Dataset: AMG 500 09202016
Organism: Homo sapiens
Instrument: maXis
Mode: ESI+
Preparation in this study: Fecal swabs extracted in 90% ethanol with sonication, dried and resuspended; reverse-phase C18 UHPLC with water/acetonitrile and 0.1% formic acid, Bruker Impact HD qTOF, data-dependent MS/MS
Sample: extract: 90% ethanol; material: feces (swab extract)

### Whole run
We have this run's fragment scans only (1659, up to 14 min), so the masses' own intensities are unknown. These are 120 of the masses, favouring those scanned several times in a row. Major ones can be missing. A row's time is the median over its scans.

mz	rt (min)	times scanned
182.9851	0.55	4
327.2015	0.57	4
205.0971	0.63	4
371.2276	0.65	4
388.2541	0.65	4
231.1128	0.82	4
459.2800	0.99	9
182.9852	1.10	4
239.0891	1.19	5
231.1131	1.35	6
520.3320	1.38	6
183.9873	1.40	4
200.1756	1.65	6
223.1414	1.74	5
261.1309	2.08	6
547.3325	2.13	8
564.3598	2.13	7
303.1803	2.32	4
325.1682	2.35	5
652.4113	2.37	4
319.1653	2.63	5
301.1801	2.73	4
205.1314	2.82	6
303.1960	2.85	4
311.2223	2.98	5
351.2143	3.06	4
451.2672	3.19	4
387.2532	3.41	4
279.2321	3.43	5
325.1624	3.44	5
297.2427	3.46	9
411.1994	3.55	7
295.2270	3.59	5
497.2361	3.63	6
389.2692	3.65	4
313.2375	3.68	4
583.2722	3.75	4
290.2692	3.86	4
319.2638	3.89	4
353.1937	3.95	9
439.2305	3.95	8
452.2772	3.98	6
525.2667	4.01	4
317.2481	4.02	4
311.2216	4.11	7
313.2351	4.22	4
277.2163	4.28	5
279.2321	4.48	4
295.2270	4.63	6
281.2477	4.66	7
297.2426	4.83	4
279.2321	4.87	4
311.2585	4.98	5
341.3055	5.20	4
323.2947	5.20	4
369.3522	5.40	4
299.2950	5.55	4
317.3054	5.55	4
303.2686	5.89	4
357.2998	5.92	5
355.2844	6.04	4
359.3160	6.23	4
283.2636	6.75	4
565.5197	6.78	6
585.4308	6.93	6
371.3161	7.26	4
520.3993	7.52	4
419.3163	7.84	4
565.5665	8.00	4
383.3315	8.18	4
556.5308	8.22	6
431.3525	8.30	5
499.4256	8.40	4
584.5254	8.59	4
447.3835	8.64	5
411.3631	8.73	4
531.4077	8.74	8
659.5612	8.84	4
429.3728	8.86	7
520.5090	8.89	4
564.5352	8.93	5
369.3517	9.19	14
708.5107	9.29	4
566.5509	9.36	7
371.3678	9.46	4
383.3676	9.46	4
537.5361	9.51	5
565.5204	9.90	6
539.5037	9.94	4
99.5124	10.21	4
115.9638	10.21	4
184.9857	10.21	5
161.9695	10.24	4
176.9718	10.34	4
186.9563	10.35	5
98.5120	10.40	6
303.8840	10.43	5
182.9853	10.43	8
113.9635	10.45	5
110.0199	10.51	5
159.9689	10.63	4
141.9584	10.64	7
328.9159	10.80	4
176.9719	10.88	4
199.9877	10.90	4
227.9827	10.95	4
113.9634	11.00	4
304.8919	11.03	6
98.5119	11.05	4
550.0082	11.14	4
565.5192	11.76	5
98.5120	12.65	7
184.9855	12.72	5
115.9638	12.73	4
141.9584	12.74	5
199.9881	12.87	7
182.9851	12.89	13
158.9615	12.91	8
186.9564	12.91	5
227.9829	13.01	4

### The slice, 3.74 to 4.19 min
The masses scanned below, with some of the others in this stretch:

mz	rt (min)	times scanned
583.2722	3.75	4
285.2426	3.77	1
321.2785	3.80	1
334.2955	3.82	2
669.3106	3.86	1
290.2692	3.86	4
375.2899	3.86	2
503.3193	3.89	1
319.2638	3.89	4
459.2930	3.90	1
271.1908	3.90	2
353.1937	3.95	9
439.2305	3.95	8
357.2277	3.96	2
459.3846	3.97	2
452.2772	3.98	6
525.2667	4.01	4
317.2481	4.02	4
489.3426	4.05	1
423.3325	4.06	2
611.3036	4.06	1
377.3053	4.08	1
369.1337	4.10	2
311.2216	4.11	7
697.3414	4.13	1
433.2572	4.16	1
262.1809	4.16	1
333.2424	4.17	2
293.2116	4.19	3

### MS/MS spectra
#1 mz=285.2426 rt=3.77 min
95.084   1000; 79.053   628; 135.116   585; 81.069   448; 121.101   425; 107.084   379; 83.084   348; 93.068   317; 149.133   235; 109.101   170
The ion is C17H33O3+. This scan alone may not settle the call.

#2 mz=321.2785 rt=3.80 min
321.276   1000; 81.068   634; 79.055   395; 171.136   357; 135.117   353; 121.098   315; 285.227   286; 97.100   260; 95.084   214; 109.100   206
Small ions: 135.117 C10H15+.

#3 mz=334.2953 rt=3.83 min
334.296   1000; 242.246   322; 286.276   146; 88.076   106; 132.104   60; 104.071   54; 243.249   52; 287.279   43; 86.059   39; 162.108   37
Ion formula probably C18H40NO4+. This scan alone may not settle the call.

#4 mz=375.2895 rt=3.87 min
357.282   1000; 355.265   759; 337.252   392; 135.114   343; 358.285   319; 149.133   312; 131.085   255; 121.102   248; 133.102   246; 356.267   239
The ion is C24H39O3+.

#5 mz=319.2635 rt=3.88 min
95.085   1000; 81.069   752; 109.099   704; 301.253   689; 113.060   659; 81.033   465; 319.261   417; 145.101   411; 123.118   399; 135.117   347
The ion is C21H35O2+. Confidence 1.00.
Fragment ions:
- 81.033 C5H5O+
- 81.069 C6H9+
- 95.085 C7H11+
- 113.060 C6H9O2+
- 123.118 C9H15+
- 135.117 C10H15+
- 145.101 C11H13+
- 301.253 C21H33O+ (loss of H2O)
- 319.261 C21H35O2+ (precursor)
Candidates for C21H34O2 [M+H]+, with the chance of each:
- 0.14 CC(=O)OC1CCC2C3CCC4CCCCC4(C)C3CCC12C
- 0.11 3alpha-hydroxy-5alpha-pregnan-20-one, CC(=O)C1CCC2C3CCC4CC(O)CCC4(C)C3CCC12C
- 0.08 1-Hydroxy-2,5,12,15-heneicosatetraen-4-one, CCCCCC=CCC=CCCCCCC=CC(=O)C=CCO
- 0.67 other

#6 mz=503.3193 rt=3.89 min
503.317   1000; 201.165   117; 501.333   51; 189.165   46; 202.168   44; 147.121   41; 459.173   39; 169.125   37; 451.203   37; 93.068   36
Ion formula probably C24H48NaO9+. This ion alone may not settle the call.

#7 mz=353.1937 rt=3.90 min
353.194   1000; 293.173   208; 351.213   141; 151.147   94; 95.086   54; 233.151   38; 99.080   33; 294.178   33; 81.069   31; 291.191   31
C17H30NaO6+; most likely C17H30O6 as [M+Na]+. No structure assigned. Confidence 0.96.
Fragment ions:
- 81.069 C6H9+
- 95.086 C7H11+
- 99.080 C6H11O+
- 151.147 C11H19+
- 233.151 C13H22NaO2+
- 293.173 C15H26NaO4+ (loss of C2H4O2)
- 353.194 C17H30NaO6+ (precursor)
Candidates for C17H30O6 [M+Na]+, with the chance of each:
- 0.11 (3,7-diacetyloxy-2,8-dimethylnonan-5-yl) acetate, CC(=O)OC(CC(OC(C)=O)C(C)C)CC(OC(C)=O)C(C)C
- 0.11 2,2-bis(acetyloxymethyl)nonyl acetate, CCCCCCCC(COC(C)=O)(COC(C)=O)COC(C)=O
- 0.78 other

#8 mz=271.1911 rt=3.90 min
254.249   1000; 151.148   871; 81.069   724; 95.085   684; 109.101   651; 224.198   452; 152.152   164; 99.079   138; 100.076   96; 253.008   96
C15H27O4+; most likely C15H26O4 as [M+H]+. No structure assigned. Confidence 0.89.
Fragment ions:
- 81.069 C6H9+
- 95.085 C7H11+
- 99.079 C6H11O+
- 109.101 C8H13+
- 151.148 C11H19+

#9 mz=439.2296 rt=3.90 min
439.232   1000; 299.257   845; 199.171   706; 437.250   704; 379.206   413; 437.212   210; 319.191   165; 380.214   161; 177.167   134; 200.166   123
Ion formula probably C21H36NaO8+. This scan alone may not settle the call.

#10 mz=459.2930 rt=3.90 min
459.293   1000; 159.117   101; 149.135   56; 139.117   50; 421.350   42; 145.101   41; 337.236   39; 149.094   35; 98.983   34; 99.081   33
The ion is C22H44NaO8+. This ion alone may not settle the call.

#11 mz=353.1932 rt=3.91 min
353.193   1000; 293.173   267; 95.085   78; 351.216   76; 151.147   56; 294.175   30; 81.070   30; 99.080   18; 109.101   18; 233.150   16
C17H30NaO6+; most likely C17H30O6 as [M+Na]+. No structure assigned.

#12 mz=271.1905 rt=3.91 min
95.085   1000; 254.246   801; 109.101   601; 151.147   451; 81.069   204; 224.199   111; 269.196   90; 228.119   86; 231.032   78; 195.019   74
C15H27O4+; most likely C15H26O4 as [M+H]+. No structure assigned. Confidence 0.90.
Fragment ions:
- 81.069 C6H9+
- 95.085 C7H11+
- 109.101 C8H13+
- 151.147 C11H19+

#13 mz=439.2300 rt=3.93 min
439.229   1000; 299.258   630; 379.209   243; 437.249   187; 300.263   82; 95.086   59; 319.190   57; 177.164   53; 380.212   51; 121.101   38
C21H36NaO8+; most likely C21H36O8 as [M+Na]+. No structure assigned. Confidence 0.96.
Fragment ions:
- 95.086 C7H11+
- 121.101 C9H13+
- 177.164 C13H21+
- 299.258 C18H35O3+
- 319.190 C19H27O4+
- 379.209 C19H32NaO6+ (loss of C2H4O2)
- 439.229 C21H36NaO8+ (precursor)

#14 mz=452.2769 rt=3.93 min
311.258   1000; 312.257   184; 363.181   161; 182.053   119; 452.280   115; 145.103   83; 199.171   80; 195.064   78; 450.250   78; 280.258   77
Lipid: LPE 16:1 (C21H42NO7P, [M+H]+).
Fragment ions:
- 195.064 C10H11O4+
- 311.258 C19H35O3+
- 452.280 C21H43NO7P+ (precursor)

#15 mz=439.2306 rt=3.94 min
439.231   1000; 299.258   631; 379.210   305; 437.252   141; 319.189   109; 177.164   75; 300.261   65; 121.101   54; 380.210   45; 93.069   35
C21H36NaO8+; most likely C21H36O8 as [M+Na]+. No structure assigned. Confidence 0.97.
Fragment ions:
- 93.069 C7H9+
- 121.101 C9H13+
- 177.164 C13H21+
- 299.258 C18H35O3+
- 319.189 C17H28NaO4+
- 379.210 C19H32NaO6+ (loss of C2H4O2)
- 439.231 C21H36NaO8+ (precursor)

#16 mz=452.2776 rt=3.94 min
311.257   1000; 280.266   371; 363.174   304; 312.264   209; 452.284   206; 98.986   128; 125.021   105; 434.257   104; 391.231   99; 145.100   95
LPE 16:1, C21H42NO7P, [M+H]+; lysophosphatidylethanolamine by its class-specific fragments.
Fragment ions:
- 311.257 C19H35O3+

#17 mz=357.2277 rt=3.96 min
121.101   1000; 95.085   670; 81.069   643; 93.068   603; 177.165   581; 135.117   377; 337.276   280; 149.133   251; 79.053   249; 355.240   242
The ion is C19H33O6+. This scan alone may not settle the call.

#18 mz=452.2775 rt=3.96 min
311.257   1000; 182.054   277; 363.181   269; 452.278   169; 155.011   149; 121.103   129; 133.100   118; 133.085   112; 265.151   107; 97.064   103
Fragments are those of a lysophosphatidylethanolamine. Mass fits LPE 16:1, C21H42NO7P, as [M+H]+. The chain is known only by its carbons and double bonds.
Fragment ions:
- 133.085 C6H13O3+
- 155.011 C3H8O5P+
- 311.257 C19H35O3+
- 452.278 C21H43NO7P+ (precursor)

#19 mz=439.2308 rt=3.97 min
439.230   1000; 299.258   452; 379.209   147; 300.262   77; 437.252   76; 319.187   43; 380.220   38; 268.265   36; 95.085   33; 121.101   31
C21H36NaO8+; most likely C21H36O8 as [M+Na]+. No structure assigned. Confidence 0.96.
Fragment ions:
- 95.085 C7H11+
- 121.101 C9H13+
- 299.258 C18H35O3+
- 319.187 C17H28NaO4+
- 379.209 C19H32NaO6+ (loss of C2H4O2)
- 439.230 C21H36NaO8+ (precursor)

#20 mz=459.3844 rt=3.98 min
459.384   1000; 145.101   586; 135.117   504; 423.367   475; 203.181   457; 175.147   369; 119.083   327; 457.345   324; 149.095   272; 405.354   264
The ion is C30H51O3+.

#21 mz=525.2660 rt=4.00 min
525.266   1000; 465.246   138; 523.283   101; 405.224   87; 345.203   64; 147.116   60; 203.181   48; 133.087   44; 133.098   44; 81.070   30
Ion formula probably C25H42NaO10+. This scan alone may not settle the call. Confidence 0.51.
Fragment ions:
- 81.070 C6H9+
- 147.116 C11H15+
- 345.203 C19H30NaO4+
- 405.224 C21H34NaO6+
- 465.246 C23H38NaO8+ (loss of C2H4O2)
- 525.266 C25H42NaO10+ (precursor)

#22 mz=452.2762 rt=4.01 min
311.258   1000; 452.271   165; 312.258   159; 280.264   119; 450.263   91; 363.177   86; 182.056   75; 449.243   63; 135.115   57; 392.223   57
lysophosphatidylethanolamine; LPE 16:1; C21H42NO7P; [M+H]+.
Fragment ions:
- 280.264 C18H34NO+
- 311.258 C19H35O3+
- 452.271 C21H43NO7P+ (precursor)

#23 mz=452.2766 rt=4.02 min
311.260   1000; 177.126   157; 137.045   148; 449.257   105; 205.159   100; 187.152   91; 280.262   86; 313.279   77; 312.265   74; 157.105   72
[M+H]+ of LPE 16:1, C21H42NO7P (rule-based lipid annotation).
Fragment ions:
- 177.126 C12H17O+
- 205.159 C14H21O+

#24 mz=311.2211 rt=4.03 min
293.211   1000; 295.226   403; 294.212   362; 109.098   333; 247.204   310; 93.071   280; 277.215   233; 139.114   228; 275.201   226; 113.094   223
Ion formula probably C18H31O4+.

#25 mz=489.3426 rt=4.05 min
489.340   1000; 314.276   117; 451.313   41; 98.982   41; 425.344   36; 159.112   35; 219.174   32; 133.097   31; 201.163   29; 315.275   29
Small ions: 159.112 C7H15N2O2+, 133.097 C5H13N2O2+.

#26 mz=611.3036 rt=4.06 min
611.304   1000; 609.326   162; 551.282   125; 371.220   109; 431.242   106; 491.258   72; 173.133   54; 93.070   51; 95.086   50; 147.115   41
Mass differences fit C2H4O2 to 551.282. Small ions: 173.133 C13H17+, 95.086 C7H11+, 93.070 C7H9+.

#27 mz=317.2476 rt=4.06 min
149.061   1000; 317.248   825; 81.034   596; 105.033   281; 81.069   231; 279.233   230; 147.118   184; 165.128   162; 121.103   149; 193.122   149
The ion is C21H33O2+.

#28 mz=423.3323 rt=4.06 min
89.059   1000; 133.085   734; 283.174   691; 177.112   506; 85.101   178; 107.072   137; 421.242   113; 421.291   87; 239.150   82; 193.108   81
C22H47O7+; most likely C22H46O7 as [M+H]+. No structure assigned. This scan alone may not settle the call. Confidence 0.74.
Fragment ions:
- 85.101 C6H13+
- 89.059 C4H9O2+
- 177.112 C8H17O4+
- 193.108 C8H17O5+
- 283.174 C12H27O7+
Candidates for C22H46O7 [M+H]+, with the chance of each:
- 0.28 CCCCCCCCCCOCCOCCOCCOCCOCCOCCO
- 0.05 OCCCCCCCCCCCCOCCOCCOCCOCCOCCO
- 0.67 other

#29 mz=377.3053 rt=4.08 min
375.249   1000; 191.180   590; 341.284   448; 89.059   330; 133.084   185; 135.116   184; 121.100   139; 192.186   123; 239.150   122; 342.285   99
C24H41O3+; most likely C24H40O3 as [M+H]+. No structure assigned. Confidence 0.81.
Fragment ions:
- 121.100 C9H13+
- 135.116 C10H15+
- 191.180 C14H23+
- 341.284 C24H37O+ (loss of 2 H2O)
Candidates for C24H40O3 [M+H]+, with the chance of each:
- 0.04 Lithocholic acid, CC(CCC(=O)O)C1CCC2C3CCC4CC(O)CCC4(C)C3CCC12C
- 0.03 CC(=O)OC1CCC2(C)C(CCC3(C)C2CCC2C(O)CCC23C)C1(C)C
- 0.03 CC(CCC(=O)O)C1CCC2C3CCC4CCCCC4(C)C3C(O)CC12C
- 0.90 other

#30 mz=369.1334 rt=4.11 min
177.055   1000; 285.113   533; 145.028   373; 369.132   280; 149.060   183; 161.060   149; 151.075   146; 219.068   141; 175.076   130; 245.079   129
[M+H]+ of C21H20O6, probably curcumin, COc1cc(C=CC(=O)CC(=O)C=Cc2ccc(O)c(OC)c2)ccc1O. Confidence 0.84.
Fragment ions:
- 145.028 C9H5O2+
- 149.060 C9H9O2+ from *C=Cc1ccc(O)c(OC)c1
- 151.075 C9H11O2+ from *C=Cc1ccc(O)c(OC)c1
- 161.060 C10H9O2+
- 175.076 C11H11O2+
- 177.055 C10H9O3+ feruloyl acylium
- 369.132 C21H21O6+ (precursor)
Candidates for C21H20O6 [M+H]+, with the chance of each:
- 0.84 curcumin, COc1cc(C=CC(=O)CC(=O)C=Cc2ccc(O)c(OC)c2)ccc1O
- 0.16 other

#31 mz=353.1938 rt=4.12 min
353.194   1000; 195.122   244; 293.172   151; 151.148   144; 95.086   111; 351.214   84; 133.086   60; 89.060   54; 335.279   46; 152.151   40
C17H30NaO6+; most likely C17H30O6 as [M+Na]+. No structure assigned. Confidence 0.96.
Fragment ions:
- 89.060 C4H9O2+
- 95.086 C7H11+
- 133.086 C6H13O3+
- 151.148 C11H19+
- 195.122 C8H19O5+
- 293.172 C15H26NaO4+ (loss of C2H4O2)
- 353.194 C17H30NaO6+ (precursor)
Candidates for C17H30O6 [M+Na]+, with the chance of each:
- 0.05 CCCCCCCCC(OC(C)=O)C(COC(C)=O)OC(C)=O (in silico)
- 0.05 2,2-bis(acetyloxymethyl)nonyl acetate, CCCCCCCC(COC(C)=O)(COC(C)=O)COC(C)=O
- 0.90 other

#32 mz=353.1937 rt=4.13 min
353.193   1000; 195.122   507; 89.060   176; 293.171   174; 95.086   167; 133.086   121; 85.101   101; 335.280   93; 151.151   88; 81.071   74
C17H30NaO6+; most likely C17H30O6 as [M+Na]+. No structure assigned. Confidence 0.94.
Fragment ions:
- 81.071 C6H9+
- 85.101 C6H13+
- 89.060 C4H9O2+
- 95.086 C7H11+
- 133.086 C6H13O3+
- 195.122 C8H19O5+
- 353.193 C17H30NaO6+ (precursor)
Candidates for C17H30O6 [M+Na]+, with the chance of each:
- 0.05 CCCCCCCCC(OC(C)=O)C(COC(C)=O)OC(C)=O (in silico)
- 0.05 2,2-bis(acetyloxymethyl)nonyl acetate, CCCCCCCC(COC(C)=O)(COC(C)=O)COC(C)=O
- 0.90 other

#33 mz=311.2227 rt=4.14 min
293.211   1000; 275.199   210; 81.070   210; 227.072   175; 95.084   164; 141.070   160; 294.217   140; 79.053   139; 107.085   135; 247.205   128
The ion is C18H31O4+. Confidence 0.97.
Fragment ions:
- 81.070 C6H9+
- 107.085 C8H11+
- 141.070 C11H9+
- 247.205 C17H27O+ (loss of CH2O2 + H2O)
- 293.211 C18H29O3+ (loss of H2O)

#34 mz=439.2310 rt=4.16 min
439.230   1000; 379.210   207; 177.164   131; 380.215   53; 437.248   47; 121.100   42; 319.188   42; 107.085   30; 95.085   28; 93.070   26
C21H36NaO8+; most likely C21H36O8 as [M+Na]+. No structure assigned. Confidence 0.96.
Fragment ions:
- 93.070 C7H9+
- 95.085 C7H11+
- 107.085 C8H11+
- 121.100 C9H13+
- 177.164 C13H21+
- 319.188 C17H28NaO4+
- 379.210 C21H31O6+
- 439.230 C21H36NaO8+ (precursor)

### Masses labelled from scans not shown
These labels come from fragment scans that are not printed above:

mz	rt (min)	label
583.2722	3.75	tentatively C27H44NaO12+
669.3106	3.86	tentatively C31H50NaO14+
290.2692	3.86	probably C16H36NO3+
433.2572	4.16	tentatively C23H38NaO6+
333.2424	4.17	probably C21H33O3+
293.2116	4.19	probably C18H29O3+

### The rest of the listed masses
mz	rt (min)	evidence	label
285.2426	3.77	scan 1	probably C17H33O3+
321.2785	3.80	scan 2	unknown
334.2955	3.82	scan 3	tentatively C18H40NO4+
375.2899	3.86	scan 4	probably C24H39O3+
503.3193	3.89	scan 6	tentatively C24H48NaO9+
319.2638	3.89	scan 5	C21H35O2+
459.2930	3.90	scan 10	probably C22H44NaO8+
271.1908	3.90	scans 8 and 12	probably C15H26O4 [M+H]+
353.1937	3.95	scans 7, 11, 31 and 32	probably C17H30O6 [M+Na]+
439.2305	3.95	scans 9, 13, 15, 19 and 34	probably C21H36O8 [M+Na]+
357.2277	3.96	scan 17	probably C19H33O6+
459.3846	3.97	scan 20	probably C30H51O3+
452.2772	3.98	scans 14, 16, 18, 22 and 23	LPE 16:1, C21H42NO7P [M+H]+
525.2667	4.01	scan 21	tentatively C25H42NaO10+
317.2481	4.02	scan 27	probably C21H33O2+
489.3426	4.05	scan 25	unknown
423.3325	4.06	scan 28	probably C22H46O7 [M+H]+
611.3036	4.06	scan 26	unknown
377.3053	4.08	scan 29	probably C24H40O3 [M+H]+
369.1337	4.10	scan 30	likely curcumin, C21H20O6 [M+H]+
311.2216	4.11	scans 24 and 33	tentatively C18H31O4+
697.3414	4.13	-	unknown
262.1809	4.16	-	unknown